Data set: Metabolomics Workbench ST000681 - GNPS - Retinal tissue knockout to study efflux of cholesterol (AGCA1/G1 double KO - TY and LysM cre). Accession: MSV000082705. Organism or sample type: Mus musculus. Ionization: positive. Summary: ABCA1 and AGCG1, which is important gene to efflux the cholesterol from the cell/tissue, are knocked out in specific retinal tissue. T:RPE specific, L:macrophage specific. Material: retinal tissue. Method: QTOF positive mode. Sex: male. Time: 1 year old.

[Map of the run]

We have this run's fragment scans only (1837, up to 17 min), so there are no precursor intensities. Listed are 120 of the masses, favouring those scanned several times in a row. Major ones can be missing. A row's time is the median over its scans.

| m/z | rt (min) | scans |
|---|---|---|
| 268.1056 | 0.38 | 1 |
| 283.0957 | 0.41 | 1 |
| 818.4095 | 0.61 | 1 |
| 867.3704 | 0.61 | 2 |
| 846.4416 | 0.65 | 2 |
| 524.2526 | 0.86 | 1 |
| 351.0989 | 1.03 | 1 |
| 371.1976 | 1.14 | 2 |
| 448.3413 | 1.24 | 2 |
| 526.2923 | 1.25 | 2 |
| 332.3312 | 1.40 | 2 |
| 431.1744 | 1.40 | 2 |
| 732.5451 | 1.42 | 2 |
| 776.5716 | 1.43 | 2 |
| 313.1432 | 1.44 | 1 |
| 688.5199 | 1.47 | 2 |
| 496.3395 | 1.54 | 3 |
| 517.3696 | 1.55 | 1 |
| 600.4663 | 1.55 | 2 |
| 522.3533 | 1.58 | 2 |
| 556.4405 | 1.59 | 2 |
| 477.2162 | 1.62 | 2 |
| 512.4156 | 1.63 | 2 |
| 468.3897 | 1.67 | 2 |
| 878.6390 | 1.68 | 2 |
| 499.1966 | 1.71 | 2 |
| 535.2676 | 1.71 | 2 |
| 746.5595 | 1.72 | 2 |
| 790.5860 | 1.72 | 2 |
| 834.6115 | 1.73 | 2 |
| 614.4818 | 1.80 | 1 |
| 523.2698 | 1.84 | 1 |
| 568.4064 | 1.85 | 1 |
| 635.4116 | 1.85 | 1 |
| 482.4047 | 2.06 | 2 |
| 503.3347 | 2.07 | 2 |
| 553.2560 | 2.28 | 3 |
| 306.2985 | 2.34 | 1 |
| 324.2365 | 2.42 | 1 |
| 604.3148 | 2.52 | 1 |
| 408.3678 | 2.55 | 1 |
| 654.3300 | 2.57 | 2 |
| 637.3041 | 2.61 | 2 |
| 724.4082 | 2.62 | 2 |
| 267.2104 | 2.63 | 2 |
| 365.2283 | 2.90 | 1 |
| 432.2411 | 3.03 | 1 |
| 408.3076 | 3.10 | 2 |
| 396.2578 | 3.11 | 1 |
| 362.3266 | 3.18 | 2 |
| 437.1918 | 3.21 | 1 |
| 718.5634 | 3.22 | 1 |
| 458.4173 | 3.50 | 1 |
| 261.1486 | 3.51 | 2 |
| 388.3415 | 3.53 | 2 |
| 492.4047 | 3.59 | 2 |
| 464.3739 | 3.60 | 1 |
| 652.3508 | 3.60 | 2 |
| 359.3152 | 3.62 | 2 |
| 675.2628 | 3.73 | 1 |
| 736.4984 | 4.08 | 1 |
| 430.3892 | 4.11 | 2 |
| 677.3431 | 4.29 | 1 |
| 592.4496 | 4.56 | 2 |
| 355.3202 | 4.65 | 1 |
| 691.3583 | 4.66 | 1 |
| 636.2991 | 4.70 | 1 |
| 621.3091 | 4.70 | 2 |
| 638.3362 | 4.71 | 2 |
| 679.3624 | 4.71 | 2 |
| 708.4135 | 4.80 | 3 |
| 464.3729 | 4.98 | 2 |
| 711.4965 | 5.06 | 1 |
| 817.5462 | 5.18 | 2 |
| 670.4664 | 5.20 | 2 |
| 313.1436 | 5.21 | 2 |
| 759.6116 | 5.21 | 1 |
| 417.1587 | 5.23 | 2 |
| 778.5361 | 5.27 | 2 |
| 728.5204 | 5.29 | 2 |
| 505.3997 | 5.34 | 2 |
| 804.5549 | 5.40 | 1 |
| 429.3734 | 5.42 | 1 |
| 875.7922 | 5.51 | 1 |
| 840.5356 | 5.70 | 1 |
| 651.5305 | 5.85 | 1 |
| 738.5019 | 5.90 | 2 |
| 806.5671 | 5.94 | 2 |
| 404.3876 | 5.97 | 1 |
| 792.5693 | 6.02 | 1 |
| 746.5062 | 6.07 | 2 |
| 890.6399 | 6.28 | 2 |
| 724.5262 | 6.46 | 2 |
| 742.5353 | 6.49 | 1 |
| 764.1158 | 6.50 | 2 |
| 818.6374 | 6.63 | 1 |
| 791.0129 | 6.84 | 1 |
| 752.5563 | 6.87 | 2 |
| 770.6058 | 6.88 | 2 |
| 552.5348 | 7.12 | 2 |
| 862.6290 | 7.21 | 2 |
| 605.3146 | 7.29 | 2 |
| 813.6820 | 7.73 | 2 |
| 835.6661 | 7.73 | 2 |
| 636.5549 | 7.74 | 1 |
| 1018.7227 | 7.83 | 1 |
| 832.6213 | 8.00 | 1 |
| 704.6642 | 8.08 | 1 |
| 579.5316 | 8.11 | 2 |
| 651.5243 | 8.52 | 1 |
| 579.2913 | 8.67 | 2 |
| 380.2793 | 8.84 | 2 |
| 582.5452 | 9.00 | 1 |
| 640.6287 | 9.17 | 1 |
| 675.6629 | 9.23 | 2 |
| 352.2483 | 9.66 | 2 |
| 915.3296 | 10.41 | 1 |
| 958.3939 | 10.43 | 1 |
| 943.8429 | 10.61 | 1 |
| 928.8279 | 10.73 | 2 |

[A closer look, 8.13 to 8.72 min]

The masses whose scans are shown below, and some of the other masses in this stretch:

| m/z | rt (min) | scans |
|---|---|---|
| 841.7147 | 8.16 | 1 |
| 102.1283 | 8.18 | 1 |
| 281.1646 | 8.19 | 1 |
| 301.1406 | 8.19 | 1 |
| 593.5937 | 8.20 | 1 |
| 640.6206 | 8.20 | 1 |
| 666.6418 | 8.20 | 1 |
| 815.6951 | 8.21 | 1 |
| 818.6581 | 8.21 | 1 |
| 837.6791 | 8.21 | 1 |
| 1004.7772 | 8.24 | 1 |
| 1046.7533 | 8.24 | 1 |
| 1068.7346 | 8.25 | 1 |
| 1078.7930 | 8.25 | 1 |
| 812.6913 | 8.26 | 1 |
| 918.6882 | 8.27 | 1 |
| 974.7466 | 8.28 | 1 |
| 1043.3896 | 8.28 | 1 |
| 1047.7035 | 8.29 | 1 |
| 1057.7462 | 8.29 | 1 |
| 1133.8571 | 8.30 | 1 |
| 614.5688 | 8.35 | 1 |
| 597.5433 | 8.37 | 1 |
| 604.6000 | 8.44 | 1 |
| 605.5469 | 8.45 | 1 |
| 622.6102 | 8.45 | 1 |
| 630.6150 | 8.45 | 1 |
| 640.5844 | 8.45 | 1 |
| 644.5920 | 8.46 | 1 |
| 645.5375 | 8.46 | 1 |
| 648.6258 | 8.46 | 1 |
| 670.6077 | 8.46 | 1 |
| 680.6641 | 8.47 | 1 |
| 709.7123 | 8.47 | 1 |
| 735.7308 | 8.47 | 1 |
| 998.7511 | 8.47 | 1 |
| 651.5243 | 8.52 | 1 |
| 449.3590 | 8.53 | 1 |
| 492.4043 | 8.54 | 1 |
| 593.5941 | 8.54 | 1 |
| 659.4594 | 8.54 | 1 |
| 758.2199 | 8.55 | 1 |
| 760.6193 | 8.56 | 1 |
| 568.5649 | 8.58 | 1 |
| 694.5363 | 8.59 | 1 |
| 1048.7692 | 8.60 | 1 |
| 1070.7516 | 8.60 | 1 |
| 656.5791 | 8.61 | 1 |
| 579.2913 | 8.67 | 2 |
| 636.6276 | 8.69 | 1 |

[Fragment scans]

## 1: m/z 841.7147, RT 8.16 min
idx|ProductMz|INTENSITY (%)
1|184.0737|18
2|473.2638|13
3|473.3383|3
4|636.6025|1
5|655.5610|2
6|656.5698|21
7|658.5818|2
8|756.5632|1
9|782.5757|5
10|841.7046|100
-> Best ion formula, uncertain: C49H98N2O6P+.

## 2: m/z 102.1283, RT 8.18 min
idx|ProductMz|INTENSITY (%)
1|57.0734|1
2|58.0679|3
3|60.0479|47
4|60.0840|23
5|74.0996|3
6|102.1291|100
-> Best ion formula, uncertain: C6H16N+.

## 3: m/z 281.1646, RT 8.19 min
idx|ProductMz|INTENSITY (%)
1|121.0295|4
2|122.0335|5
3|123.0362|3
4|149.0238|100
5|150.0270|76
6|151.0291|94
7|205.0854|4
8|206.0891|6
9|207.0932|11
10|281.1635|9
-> Best ion formula, uncertain: C16H23O4+. The selected precursor is its M+2 isotope peak.

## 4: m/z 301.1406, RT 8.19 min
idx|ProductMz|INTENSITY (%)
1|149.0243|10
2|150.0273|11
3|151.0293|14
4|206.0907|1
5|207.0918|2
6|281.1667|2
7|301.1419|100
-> Ion formula C16H22NaO4+; adduct and structure open.

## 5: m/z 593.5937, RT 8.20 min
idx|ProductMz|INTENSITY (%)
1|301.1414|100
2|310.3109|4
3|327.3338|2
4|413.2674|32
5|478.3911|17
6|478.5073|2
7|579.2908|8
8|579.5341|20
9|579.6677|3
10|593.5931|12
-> Best ion formula, uncertain: C38H77N2O2+. This scan alone may not settle the call. Much of the strong signal is not assigned to this ion.

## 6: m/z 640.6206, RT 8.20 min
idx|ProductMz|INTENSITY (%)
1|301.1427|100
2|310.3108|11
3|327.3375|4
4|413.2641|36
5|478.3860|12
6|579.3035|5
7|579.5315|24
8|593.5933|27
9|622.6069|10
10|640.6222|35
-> Best ion formula, uncertain: C40H82NO4+.

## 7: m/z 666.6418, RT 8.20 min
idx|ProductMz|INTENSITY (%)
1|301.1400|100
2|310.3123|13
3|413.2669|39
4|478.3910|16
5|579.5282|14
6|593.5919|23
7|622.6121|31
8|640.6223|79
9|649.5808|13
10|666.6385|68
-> Likely inorganic or metal-containing ion. This scan alone may not settle the call. Estimated probability 0.74.

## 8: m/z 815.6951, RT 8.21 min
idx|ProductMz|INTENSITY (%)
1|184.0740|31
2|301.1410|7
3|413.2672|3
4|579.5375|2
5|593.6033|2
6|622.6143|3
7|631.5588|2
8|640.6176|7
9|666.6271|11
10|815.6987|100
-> [M+H]+ of SM 42:1;O2, C47H95N2O6P (rule-based lipid annotation).
Assigned peaks:
  815.6987 = C47H96N2O6P+ precursor
  622.6143 = C40H80NO3+
  184.0740 = C5H15NO4P+

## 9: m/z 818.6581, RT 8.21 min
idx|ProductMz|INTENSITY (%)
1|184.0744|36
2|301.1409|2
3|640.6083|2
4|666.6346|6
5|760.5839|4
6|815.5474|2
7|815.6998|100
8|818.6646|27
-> Best ion formula, uncertain: C46H93NO8P+. Much of the strong signal is not assigned to this ion.

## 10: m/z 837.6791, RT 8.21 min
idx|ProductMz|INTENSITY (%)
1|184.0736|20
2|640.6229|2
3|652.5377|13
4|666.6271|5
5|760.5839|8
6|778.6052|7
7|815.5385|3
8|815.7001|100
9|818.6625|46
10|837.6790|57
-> Comes out with scan 8, and together they fit one molecule, C47H95N2O6P, as [M+H]+ there and [M+Na]+ here. That would make the ion C47H95N2NaO6P+.

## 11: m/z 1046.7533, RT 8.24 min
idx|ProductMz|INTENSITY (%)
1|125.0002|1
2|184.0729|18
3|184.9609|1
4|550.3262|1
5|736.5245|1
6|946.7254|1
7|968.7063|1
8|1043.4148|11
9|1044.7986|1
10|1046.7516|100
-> Likely formula C64H104NO8P ([M+H]+, ion C64H105NO8P+). Estimated probability 0.78.
Assigned peaks:
  1046.7516 = C64H105NO8P+ precursor
  736.5245 = C42H75NO7P+
  184.0729 = C5H15NO4P+
  125.0002 = C2H6O4P+

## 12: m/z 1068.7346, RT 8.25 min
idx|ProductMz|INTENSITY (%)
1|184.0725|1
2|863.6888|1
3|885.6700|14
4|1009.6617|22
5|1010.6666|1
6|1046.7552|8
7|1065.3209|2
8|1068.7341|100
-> Comes out with scan 11, and the two masses fit one molecule, C64H104NO8P, as [M+H]+ there and [M+Na]+ here. The ion is then C64H104NNaO8P+.
Assigned peaks:
  1068.7341 = C64H104NNaO8P+ precursor
  1009.6617 = C61H95NaO8P+

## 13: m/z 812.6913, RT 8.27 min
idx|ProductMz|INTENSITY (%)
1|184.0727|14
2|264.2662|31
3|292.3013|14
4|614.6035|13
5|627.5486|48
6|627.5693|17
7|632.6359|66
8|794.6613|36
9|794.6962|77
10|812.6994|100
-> Ion formula C48H94NO8+; adduct and structure open. Estimated probability 1.00. Likely class: Sphingolipids.
Assigned peaks:
  812.6994 = C48H94NO8+ precursor
  794.6613 = C48H90O8+•
  632.6359 = C42H82NO2+
  614.6035 = C42H78O2+•
  292.3013 = C20H38N+

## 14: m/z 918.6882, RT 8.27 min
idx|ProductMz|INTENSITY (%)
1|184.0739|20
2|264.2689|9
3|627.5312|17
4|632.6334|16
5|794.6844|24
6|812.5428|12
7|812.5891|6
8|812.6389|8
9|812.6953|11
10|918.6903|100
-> [M+H]+ of PC 46:6, C54H96NO8P (rule-based lipid annotation). Sum composition; the individual chains are not resolved.
Assigned peaks:
  918.6903 = C54H97NO8P+ precursor
  632.6334 = C42H82NO2+
  264.2689 = C18H34N+
  184.0739 = C5H15NO4P+

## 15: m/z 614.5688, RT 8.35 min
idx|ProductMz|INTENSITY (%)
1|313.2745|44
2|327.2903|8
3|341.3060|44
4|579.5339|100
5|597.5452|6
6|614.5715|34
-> Level 3: DG 16:0_18:0 | C37H72O5 | [M+NH4]+.
Assigned peaks:
  614.5715 = C37H76NO5+ precursor
  597.5452 = C37H73O5+
  579.5339 = C37H71O4+
  341.3060 = C21H41O3+
  327.2903 = C20H39O3+
  313.2745 = C19H37O3+

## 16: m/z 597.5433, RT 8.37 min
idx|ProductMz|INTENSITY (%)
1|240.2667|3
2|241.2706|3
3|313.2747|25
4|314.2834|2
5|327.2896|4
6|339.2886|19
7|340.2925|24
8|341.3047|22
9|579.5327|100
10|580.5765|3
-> Comes out with scan 15, and the two masses fit one molecule, C37H72O5, as [M+NH4]+ there and [M+H]+ here. The ion is then C37H73O5+.
Assigned peaks:
  579.5327 = C37H71O4+
  341.3047 = C21H41O3+
  339.2886 = C21H39O3+
  313.2747 = C19H37O3+

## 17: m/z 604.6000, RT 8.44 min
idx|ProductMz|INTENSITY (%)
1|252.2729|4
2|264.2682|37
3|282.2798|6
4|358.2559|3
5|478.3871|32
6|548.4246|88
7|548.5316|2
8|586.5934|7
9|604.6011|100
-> Precursor ion composition C40H78NO2+; no structure assigned.
Assigned peaks:
  604.6011 = C40H78NO2+ precursor
  586.5934 = C40H76NO+
  282.2798 = C18H36NO+
  264.2682 = C18H34N+

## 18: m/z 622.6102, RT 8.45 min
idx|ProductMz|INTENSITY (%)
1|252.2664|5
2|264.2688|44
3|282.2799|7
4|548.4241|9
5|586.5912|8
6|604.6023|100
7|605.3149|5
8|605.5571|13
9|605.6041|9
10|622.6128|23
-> The fragments point to ceramide: Cer 18:1;O2/22:0, C40H79NO3, [M+H]+.
Assigned peaks:
  622.6128 = C40H80NO3+ precursor
  604.6023 = C40H78NO2+
  586.5912 = C40H76NO+
  282.2799 = C18H36NO+
  264.2688 = C18H34N+

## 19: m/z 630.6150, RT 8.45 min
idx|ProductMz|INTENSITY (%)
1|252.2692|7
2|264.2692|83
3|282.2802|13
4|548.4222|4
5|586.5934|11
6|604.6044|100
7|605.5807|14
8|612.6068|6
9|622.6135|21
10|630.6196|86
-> Ion formula C42H80NO2+; adduct and structure open. Estimated probability 0.92. Likely class: Sphingolipids. This scan alone may not settle the call.
Assigned peaks:
  630.6196 = C42H80NO2+ precursor
  612.6068 = C42H78NO+
  604.6044 = C40H78NO2+
  586.5934 = C40H76NO+
  282.2802 = C18H36NO+
  264.2692 = C18H34N+
  252.2692 = C17H34N+

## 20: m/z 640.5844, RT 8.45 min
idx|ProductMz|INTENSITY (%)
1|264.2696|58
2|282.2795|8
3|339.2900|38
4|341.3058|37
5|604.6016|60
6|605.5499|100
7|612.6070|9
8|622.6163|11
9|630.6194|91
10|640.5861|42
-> Ion formula C39H78NO5+; adduct and structure open. Estimated probability 1.00. Likely class: Glycerolipids.
Assigned peaks:
  640.5861 = C39H78NO5+ precursor
  605.5499 = C39H73O4+
  341.3058 = C21H41O3+
  339.2900 = C21H39O3+
  282.2795 = C18H36NO+
  264.2696 = C18H34N+

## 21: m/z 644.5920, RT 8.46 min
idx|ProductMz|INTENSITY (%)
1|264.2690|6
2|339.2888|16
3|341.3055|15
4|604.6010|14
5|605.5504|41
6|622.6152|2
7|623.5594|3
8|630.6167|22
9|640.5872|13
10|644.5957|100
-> Appears at about the same time as scan 18, and together they fit one molecule, C40H79NO3, as [M+H]+ there and [M+Na]+ here. The ion is then C40H79NNaO3+.

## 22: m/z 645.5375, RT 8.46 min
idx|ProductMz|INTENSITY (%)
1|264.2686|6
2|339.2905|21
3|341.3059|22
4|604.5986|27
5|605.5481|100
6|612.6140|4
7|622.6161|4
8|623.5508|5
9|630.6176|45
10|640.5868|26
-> Likely formula C39H74O5 ([M+Na]+, ion C39H74NaO5+). Estimated probability 0.98.
Assigned peaks:
  341.3059 = C21H41O3+
  339.2905 = C21H39O3+

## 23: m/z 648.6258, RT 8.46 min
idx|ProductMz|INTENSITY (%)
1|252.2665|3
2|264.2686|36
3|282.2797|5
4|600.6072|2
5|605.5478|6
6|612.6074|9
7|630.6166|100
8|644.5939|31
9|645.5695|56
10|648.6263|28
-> ceramide; Cer 18:1;O2/24:1; C42H81NO3; [M+H]+. Double-bond positions are not determined.
Assigned peaks:
  648.6263 = C42H82NO3+ precursor
  630.6166 = C42H80NO2+
  612.6074 = C42H78NO+
  282.2797 = C18H36NO+
  264.2686 = C18H34N+

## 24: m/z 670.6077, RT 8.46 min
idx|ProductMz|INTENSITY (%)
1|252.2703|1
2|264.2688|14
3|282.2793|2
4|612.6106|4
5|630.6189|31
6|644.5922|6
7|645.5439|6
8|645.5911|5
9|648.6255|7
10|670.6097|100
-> Appears at about the same time as scan 23, and the two masses fit one molecule, C42H81NO3, as [M+H]+ there and [M+Na]+ here. Tentatively the lipid Cer 42:2;O2 (C42H81NO3, [M+Na]+). Estimated probability 0.56.
Assigned peaks:
  670.6097 = C42H81NNaO3+ precursor
  644.5922 = C40H79NNaO3+
  282.2793 = C18H36NO+

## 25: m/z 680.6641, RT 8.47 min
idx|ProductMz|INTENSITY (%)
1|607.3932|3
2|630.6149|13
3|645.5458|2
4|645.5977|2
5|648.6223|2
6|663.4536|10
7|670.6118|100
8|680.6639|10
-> Likely inorganic or metal-containing ion. Estimated probability 0.80.

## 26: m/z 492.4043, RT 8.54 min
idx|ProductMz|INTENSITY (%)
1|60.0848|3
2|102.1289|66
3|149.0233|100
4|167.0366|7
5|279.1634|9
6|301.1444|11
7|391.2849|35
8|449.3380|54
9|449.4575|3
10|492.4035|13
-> Best ion formula, uncertain: C30H54NO4+. This scan alone may not settle the call. Estimated probability 0.85.
Assigned peaks:
  492.4035 = C30H54NO4+ precursor
  391.2849 = C24H39O4+
  149.0233 = C8H5O3+
  102.1289 = C6H16N+

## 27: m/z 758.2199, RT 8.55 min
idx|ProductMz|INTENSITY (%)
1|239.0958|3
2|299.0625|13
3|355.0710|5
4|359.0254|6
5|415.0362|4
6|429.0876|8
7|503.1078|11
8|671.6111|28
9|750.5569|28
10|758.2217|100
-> Likely siloxane background ion. Estimated probability 0.95.

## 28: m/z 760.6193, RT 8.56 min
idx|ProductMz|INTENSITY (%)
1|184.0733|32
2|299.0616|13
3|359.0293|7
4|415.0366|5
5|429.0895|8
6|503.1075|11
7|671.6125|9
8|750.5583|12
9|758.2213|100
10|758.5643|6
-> Best ion formula, uncertain: C43H87NO7P+.

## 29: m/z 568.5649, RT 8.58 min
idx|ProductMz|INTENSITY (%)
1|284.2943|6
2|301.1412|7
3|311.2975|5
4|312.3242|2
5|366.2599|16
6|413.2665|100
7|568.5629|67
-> Best ion formula, uncertain: C36H74NO3+. Much of the strong signal is not assigned to this ion.

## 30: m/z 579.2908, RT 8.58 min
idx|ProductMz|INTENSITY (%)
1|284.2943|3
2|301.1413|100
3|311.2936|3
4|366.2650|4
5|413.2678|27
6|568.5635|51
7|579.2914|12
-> Ion formula C32H44NaO8+; adduct and structure open. Estimated probability 0.95.
Assigned peaks:
  579.2914 = C32H44NaO8+ precursor
  301.1413 = C16H22NaO4+

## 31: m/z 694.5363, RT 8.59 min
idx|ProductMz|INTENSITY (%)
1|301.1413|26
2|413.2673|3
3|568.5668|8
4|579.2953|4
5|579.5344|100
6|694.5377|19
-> Ion formula C37H77NO8P+; adduct and structure open.

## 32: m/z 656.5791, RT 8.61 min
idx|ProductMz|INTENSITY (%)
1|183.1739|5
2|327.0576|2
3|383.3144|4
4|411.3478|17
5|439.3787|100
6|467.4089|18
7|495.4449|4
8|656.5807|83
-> triacylglycerol; TG 36:0; C39H74O6; [M+NH4]+.
Assigned peaks:
  656.5807 = C39H78NO6+ precursor
  495.4449 = C31H59O4+
  467.4089 = C29H55O4+
  439.3787 = C27H51O4+
  411.3478 = C25H47O4+
  383.3144 = C23H43O4+
  183.1739 = C12H23O+

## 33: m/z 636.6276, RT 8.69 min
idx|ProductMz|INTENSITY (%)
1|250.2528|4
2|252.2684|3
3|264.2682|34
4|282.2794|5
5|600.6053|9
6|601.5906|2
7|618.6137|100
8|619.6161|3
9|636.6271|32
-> [M+H]+ of Cer 18:1;O2/23:0, C41H81NO3 (rule-based lipid annotation).
Assigned peaks:
  636.6271 = C41H82NO3+ precursor
  600.6053 = C41H78NO+
  282.2794 = C18H36NO+
  264.2682 = C18H34N+
  250.2528 = C17H32N+

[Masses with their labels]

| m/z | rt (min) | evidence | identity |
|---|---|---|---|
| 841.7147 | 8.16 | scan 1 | tentatively C49H98N2O6P+ |
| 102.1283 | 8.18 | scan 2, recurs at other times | tentatively C6H16N+ (perhaps background, or a peak's tail) |
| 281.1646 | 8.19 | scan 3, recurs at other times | perhaps an isotope peak of C16H23O4+ (perhaps background, or a peak's tail) |
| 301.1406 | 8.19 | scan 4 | probably C16H22NaO4+ |
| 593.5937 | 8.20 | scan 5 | tentatively C38H77N2O2+ (the spectrum may be mixed) |
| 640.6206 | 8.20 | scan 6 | tentatively C40H82NO4+ |
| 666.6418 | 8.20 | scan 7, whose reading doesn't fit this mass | unknown |
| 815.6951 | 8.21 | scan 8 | SM 42:1;O2, C47H95N2O6P [M+H]+ |
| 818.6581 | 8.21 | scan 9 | tentatively C46H93NO8P+ (the spectrum may be mixed) |
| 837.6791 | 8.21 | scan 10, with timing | probably [M+Na]+ of the molecule that gives 815.6951 (SM 42:1;O2) |
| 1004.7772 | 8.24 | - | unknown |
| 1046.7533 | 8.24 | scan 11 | probably C64H104NO8P [M+H]+ |
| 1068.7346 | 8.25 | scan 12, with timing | probably [M+Na]+ of the molecule that gives 1046.7533 (C64H104NO8P) |
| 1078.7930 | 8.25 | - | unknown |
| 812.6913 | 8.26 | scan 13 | C48H94NO8+ |
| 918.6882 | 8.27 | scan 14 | PC 46:6, C54H96NO8P [M+H]+ |
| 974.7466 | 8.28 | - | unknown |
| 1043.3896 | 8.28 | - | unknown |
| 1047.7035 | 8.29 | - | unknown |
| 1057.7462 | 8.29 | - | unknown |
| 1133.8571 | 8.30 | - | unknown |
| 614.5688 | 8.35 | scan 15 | DG 16:0_18:0, C37H72O5 [M+NH4]+ |
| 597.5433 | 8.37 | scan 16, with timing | probably [M+H]+ of the molecule that gives 614.5688 (DG 16:0_18:0) |
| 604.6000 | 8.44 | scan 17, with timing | probably [M+H-H2O]+ of the molecule that gives 622.6102 (Cer 18:1;O2/22:0) |
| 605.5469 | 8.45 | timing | probably [M+H-H2O]+ of the molecule that gives 645.5375 (C39H74O5) |
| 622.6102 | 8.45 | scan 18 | Cer 18:1;O2/22:0, C40H79NO3 [M+H]+ |
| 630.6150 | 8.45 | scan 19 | probably C42H80NO2+ |
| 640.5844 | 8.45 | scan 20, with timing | probably [M+NH4]+ of the molecule that gives 645.5375 (C39H74O5) |
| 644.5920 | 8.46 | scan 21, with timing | probably [M+Na]+ of the molecule that gives 622.6102 (Cer 18:1;O2/22:0) |
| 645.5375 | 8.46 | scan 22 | probably C39H74O5 [M+Na]+ |
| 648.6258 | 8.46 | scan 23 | Cer 18:1;O2/24:1, C42H81NO3 [M+H]+ |
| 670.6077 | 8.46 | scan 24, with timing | probably [M+Na]+ of the molecule that gives 648.6258 (Cer 18:1;O2/24:1) |
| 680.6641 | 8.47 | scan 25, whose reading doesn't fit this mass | unknown |
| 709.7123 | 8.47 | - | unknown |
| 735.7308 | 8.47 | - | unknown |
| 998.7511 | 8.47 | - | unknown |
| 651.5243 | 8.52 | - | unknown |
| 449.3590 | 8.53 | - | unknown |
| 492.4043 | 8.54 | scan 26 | tentatively C30H54NO4+ |
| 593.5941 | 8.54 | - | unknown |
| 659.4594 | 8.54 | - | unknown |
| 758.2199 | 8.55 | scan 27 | probably a siloxane background ion |
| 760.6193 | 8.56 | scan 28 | tentatively C43H87NO7P+ |
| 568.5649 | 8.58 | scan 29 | tentatively C36H74NO3+ (the spectrum may be mixed) |
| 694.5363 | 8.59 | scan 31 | probably C37H77NO8P+ |
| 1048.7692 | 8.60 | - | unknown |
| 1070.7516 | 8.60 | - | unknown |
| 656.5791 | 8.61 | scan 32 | TG 36:0, C39H74O6 [M+NH4]+ |
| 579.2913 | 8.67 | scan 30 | C32H44NaO8+ |
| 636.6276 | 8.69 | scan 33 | Cer 18:1;O2/23:0, C41H81NO3 [M+H]+ |

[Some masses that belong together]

- At 8.21 min, 2 masses probably come from one molecule, SM 42:1;O2 (C47H95N2O6P): 815.6951 [M+H]+ and 837.6791 [M+Na]+.
- At 8.24 min, 2 masses probably come from one molecule, C64H104NO8P: 1046.7533 [M+H]+ and 1068.7346 [M+Na]+.
- At 8.35 min, 2 masses probably come from one molecule, DG 16:0_18:0 (C37H72O5): 614.5688 [M+NH4]+ and 597.5433 [M+H]+.
- At 8.45 min, 3 masses probably come from one molecule, Cer 18:1;O2/22:0 (C40H79NO3): 622.6102 [M+H]+, 644.5920 [M+Na]+ and 604.6000 [M+H-H2O]+.
- At 8.46 min, 3 masses probably come from one molecule, C39H74O5: 645.5375 [M+Na]+, 640.5844 [M+NH4]+ and 605.5469 [M+H-H2O]+.
- At 8.46 min, 2 masses probably come from one molecule, Cer 18:1;O2/24:1 (C42H81NO3): 648.6258 [M+H]+ and 670.6077 [M+Na]+.